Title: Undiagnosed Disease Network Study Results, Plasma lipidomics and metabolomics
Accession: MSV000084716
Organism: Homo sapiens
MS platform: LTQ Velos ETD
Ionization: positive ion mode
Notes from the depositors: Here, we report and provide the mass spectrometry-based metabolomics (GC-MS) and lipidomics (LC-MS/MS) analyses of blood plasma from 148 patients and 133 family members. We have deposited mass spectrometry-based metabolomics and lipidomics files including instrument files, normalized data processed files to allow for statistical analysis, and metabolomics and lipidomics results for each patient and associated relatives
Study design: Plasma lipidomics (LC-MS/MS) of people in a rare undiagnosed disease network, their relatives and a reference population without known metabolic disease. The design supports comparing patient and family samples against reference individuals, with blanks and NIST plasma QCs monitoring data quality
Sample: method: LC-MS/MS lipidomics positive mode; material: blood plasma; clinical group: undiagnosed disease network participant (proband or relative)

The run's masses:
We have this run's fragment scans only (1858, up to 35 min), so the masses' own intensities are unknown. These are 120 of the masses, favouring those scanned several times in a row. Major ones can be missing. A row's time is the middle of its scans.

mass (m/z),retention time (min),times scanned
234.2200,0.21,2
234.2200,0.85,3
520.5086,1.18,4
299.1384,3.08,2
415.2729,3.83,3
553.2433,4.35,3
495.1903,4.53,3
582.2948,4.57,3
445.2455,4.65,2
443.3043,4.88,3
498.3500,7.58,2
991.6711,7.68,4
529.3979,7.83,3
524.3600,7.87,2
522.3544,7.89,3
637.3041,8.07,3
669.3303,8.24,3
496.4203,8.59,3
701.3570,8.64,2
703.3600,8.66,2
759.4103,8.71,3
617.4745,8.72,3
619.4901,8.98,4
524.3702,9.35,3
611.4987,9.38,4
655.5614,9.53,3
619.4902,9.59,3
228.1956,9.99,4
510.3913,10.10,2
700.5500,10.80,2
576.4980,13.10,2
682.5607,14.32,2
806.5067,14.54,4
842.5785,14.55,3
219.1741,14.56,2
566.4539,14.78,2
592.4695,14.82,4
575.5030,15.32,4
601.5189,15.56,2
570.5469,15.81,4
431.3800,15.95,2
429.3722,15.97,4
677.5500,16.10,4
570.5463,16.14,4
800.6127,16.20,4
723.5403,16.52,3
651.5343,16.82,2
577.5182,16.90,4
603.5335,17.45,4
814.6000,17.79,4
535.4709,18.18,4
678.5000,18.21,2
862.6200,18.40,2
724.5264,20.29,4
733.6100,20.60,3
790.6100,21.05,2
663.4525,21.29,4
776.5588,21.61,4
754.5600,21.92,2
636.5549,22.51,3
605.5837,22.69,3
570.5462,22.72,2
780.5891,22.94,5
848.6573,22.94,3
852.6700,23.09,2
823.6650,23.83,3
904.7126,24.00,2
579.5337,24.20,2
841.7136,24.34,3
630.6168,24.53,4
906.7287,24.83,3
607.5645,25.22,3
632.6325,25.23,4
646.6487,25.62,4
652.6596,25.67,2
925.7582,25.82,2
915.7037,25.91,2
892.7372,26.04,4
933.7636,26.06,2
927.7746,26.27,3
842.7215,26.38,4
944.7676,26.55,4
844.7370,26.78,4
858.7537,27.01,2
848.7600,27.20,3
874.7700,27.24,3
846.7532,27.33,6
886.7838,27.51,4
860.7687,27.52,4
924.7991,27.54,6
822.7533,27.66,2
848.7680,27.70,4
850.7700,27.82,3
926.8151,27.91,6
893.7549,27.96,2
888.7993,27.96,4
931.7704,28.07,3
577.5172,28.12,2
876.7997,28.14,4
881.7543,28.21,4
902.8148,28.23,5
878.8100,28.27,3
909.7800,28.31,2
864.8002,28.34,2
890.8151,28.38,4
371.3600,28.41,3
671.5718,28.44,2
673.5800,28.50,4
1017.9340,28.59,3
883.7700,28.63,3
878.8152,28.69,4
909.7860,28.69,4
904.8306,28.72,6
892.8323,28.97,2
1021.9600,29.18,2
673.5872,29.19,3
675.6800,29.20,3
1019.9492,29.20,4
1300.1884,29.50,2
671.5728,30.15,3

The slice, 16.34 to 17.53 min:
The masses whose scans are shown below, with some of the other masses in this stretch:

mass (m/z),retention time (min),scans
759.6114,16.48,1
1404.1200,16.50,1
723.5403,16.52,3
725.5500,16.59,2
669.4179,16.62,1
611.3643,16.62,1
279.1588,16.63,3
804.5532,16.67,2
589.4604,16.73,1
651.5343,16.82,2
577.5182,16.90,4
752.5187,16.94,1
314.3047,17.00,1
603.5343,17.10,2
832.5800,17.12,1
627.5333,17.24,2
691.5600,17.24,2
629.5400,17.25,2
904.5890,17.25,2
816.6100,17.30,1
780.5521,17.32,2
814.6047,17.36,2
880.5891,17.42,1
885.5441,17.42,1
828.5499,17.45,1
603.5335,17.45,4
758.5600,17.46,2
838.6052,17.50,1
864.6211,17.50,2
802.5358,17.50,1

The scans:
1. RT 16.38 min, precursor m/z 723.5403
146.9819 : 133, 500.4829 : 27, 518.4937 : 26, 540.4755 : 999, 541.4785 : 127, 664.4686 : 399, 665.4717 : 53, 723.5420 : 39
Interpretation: A weak lead: SM 34:2;O2, C39H77N2O6P, [M+Na]+.
Annotated peaks:
146.9819 = C2H5NaO4P+
664.4686 = C36H68NNaO6P+ loss of C3H9N
723.5420 = C39H77N2NaO6P+ precursor

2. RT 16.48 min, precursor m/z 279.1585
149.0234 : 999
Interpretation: Ion C16H23O4+, likely [M+H]+ of C16H22O4; structure open. Class: Benzene and substituted derivatives.
Possible structures for C16H22O4 [M+H]+ (probability):
Dibutyl phthalate, CCCCOC(=O)c1ccccc1C(=O)OCCCC: 27%
Diisobutyl phthalate, CC(C)COC(=O)c1ccccc1C(=O)OCC(C)C: 6%
Octyl hydrogen phthalate, CCCCCCCCOC(=O)c1ccccc1C(=O)O: 5%
none of these: 62%
Annotated peaks:
149.0234 = C8H5O3+

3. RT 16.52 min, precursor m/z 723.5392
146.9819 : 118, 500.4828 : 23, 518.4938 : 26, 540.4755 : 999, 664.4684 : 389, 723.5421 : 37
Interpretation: A weak lead: SM 34:2;O2, C39H77N2O6P, [M+Na]+.
Annotated peaks:
146.9819 = C2H5NaO4P+
664.4684 = C36H68NNaO6P+ loss of C3H9N
723.5421 = C39H77N2NaO6P+ precursor

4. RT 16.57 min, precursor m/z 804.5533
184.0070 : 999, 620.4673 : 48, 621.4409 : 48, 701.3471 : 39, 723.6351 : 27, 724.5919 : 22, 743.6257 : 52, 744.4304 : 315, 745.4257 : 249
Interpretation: Tentative composition C46H79NO8P+. Class: Glycerophospholipids. This scan alone may not settle the call.
Annotated peaks:
620.4673 = C40H62NO4+

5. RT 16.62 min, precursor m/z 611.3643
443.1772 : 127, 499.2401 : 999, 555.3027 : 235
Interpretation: Tentative composition C40H52O3P+.
Possible structures for C40H51O3P [M+H]+ (probability):
CC(C)(C)c1ccc(OP(Oc2ccc(-c3ccccc3)cc2)Oc2ccc(C(C)(C)C)cc2C(C)(C)C)c(C(C)(C)C)c1 (in silico): 10%
none of these: 90%
Annotated peaks:
443.1772 = C28H28O3P+
499.2401 = C32H36O3P+
555.3027 = C36H44O3P+ loss of C4H8

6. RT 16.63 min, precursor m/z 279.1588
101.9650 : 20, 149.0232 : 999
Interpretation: Ion C16H23O4+, likely [M+H]+ of C16H22O4; structure open. Class: Benzene and substituted derivatives.
Possible structures for C16H22O4 [M+H]+ (probability):
Diisobutyl phthalate, CC(C)COC(=O)c1ccccc1C(=O)OCC(C)C: 29%
Dibutyl phthalate, CCCCOC(=O)c1ccccc1C(=O)OCCCC: 8%
Octyl hydrogen phthalate, CCCCCCCCOC(=O)c1ccccc1C(=O)O: 6%
none of these: 57%
Annotated peaks:
149.0232 = C8H5O3+

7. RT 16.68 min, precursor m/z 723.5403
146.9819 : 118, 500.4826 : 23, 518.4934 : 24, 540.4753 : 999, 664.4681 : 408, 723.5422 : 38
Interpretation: A weak lead: SM 34:2;O2, C39H77N2O6P, [M+Na]+.
Annotated peaks:
146.9819 = C2H5NaO4P+
664.4681 = C36H68NNaO6P+ loss of C3H9N
723.5422 = C39H77N2NaO6P+ precursor

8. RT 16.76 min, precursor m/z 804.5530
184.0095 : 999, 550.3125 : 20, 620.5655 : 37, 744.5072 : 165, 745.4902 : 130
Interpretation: Tentative composition C46H79NO8P+. This scan alone may not settle the call.

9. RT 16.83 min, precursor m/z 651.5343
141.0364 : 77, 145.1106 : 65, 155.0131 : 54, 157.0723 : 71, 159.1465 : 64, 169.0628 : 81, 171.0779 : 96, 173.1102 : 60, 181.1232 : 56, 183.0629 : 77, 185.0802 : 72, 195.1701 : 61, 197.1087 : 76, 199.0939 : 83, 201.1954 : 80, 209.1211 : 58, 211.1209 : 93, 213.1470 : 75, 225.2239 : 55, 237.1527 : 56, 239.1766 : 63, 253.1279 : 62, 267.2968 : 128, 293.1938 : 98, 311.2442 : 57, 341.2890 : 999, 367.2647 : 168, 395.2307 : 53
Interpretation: Ion formula C43H71O4+; adduct and structure open. This scan alone may not settle the call. Much of the strong signal is not assigned to this ion.

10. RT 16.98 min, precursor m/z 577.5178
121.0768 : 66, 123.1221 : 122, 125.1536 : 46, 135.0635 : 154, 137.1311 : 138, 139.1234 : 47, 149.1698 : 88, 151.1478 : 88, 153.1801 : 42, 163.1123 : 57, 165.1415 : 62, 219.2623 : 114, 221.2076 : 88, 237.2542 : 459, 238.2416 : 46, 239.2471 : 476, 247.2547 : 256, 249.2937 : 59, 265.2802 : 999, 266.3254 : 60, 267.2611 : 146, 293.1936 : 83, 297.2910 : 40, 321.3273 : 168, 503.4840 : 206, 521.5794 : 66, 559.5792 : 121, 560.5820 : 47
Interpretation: Tentative composition C37H69O4+.

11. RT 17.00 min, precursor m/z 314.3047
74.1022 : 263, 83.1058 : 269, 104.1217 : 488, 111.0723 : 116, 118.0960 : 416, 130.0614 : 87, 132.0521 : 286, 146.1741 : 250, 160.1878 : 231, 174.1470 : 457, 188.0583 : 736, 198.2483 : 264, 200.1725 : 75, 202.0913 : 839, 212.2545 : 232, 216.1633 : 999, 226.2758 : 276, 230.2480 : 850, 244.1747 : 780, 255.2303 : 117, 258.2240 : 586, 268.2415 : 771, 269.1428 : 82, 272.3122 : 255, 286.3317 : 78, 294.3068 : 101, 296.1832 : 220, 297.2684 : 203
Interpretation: Tentative composition C19H40NO2+.

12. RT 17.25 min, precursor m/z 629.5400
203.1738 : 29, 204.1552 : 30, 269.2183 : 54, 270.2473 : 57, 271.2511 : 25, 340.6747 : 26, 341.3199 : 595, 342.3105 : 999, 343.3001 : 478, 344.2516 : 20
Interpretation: Tentative composition C41H71O4+. Class: Glycerolipids. What was isolated is the M+2 isotope of that ion.

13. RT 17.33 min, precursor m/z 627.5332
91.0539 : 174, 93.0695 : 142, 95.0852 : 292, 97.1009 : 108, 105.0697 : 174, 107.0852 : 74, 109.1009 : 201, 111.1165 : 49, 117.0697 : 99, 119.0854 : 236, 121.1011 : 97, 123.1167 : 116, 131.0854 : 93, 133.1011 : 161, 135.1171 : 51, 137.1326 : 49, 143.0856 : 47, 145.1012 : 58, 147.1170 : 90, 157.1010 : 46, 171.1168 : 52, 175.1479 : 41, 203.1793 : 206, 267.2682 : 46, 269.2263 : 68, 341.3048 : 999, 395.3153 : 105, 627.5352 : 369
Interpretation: Tentative composition C41H71O4+.
Annotated peaks:
91.0539 = C7H7+
93.0695 = C7H9+
95.0852 = C7H11+
97.1009 = C7H13+
105.0697 = C8H9+
107.0852 = C8H11+
109.1009 = C8H13+
111.1165 = C8H15+
117.0697 = C9H9+
119.0854 = C9H11+
121.1011 = C9H13+
123.1167 = C9H15+
131.0854 = C10H11+
133.1011 = C10H13+
135.1171 = C10H15+
137.1326 = C10H17+
143.0856 = C11H11+
145.1012 = C11H13+
147.1170 = C11H15+
157.1010 = C12H13+
171.1168 = C13H15+
175.1479 = C13H19+
203.1793 = C15H23+
267.2682 = C18H35O+
269.2263 = C20H29+
341.3048 = C21H41O3+
395.3153 = C24H43O4+
627.5352 = C41H71O4+ precursor

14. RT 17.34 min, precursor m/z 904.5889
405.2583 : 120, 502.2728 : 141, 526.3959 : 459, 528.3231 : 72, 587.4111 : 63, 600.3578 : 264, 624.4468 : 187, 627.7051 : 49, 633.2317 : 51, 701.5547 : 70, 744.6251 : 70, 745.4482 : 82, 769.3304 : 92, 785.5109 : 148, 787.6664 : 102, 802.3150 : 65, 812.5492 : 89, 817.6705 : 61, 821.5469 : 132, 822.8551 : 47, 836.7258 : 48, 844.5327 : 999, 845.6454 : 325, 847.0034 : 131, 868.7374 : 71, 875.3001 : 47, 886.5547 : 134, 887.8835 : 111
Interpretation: Tentative composition C47H87NO13P+.
Annotated peaks:
405.2583 = C31H33+
526.3959 = C26H56NO9+
624.4468 = C35H62NO8+
701.5547 = C40H77O9+
785.5109 = C46H74O8P+
844.5327 = C44H79NO12P+ loss of C3H8O
886.5547 = C47H83O13P+•

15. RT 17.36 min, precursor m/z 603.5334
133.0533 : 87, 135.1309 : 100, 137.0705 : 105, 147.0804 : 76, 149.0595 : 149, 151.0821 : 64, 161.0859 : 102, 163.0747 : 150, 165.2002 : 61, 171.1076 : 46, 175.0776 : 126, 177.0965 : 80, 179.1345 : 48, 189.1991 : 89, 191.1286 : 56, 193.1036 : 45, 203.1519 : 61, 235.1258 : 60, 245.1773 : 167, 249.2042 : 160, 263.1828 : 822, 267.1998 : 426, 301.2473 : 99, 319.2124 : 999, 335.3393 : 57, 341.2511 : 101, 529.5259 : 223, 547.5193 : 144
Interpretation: Tentative composition C39H71O4+. This scan alone may not settle the call.

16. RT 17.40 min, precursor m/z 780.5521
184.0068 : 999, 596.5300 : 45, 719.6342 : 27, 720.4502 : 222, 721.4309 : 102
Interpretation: Ion formula C44H79NO8P+; adduct and structure open. This scan alone may not settle the call.

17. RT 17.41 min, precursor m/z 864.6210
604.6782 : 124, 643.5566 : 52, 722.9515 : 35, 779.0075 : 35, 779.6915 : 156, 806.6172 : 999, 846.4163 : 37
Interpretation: Tentative composition C46H90NO11S+. This scan alone may not settle the call.
Annotated peaks:
806.6172 = C44H88NO9S+ loss of C2H2O2

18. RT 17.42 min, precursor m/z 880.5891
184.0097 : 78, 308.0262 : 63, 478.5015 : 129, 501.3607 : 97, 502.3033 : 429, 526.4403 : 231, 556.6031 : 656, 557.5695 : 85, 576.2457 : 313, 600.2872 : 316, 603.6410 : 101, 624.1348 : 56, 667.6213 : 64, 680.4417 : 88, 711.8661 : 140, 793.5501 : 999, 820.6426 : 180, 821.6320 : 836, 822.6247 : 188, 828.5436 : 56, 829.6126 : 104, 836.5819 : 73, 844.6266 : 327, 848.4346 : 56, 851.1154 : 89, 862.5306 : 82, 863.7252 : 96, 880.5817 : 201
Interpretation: Tentative composition C45H87NO13P+. This scan alone may not settle the call.

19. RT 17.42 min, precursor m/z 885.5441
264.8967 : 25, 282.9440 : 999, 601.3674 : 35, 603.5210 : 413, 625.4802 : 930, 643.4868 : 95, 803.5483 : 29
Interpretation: Tentative composition C45H83NaO13P+. This scan alone may not settle the call.
Annotated peaks:
603.5210 = C35H71O7+

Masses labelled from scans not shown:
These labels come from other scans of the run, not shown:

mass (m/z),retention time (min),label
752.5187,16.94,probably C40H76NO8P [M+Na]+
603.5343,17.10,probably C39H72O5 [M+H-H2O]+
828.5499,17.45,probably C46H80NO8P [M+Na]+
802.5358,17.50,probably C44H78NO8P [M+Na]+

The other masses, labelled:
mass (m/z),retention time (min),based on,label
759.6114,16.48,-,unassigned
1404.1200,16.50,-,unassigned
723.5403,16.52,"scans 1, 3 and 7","tentatively SM 34:2;O2, C39H77N2O6P [M+Na]+"
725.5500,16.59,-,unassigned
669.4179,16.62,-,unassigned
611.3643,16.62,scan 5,tentatively C40H52O3P+
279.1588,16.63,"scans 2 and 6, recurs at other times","probably C16H22O4 [M+H]+ (perhaps background, or a peak's tail)"
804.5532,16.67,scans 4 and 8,tentatively C46H79NO8P+
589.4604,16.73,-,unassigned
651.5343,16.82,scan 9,probably C43H71O4+ (the spectrum may be mixed)
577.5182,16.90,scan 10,tentatively C37H69O4+
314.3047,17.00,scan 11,tentatively C19H40NO2+
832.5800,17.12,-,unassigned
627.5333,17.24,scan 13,tentatively C41H71O4+
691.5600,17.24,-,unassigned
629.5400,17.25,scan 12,perhaps an isotope peak of C41H71O4+
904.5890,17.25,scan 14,tentatively C47H87NO13P+
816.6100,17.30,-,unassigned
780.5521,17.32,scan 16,probably C44H79NO8P+
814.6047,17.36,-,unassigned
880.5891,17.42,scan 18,tentatively C45H87NO13P+
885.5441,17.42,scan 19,tentatively C45H83NaO13P+
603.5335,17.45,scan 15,tentatively C39H71O4+
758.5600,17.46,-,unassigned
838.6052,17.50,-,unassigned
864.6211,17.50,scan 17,tentatively C46H90NO11S+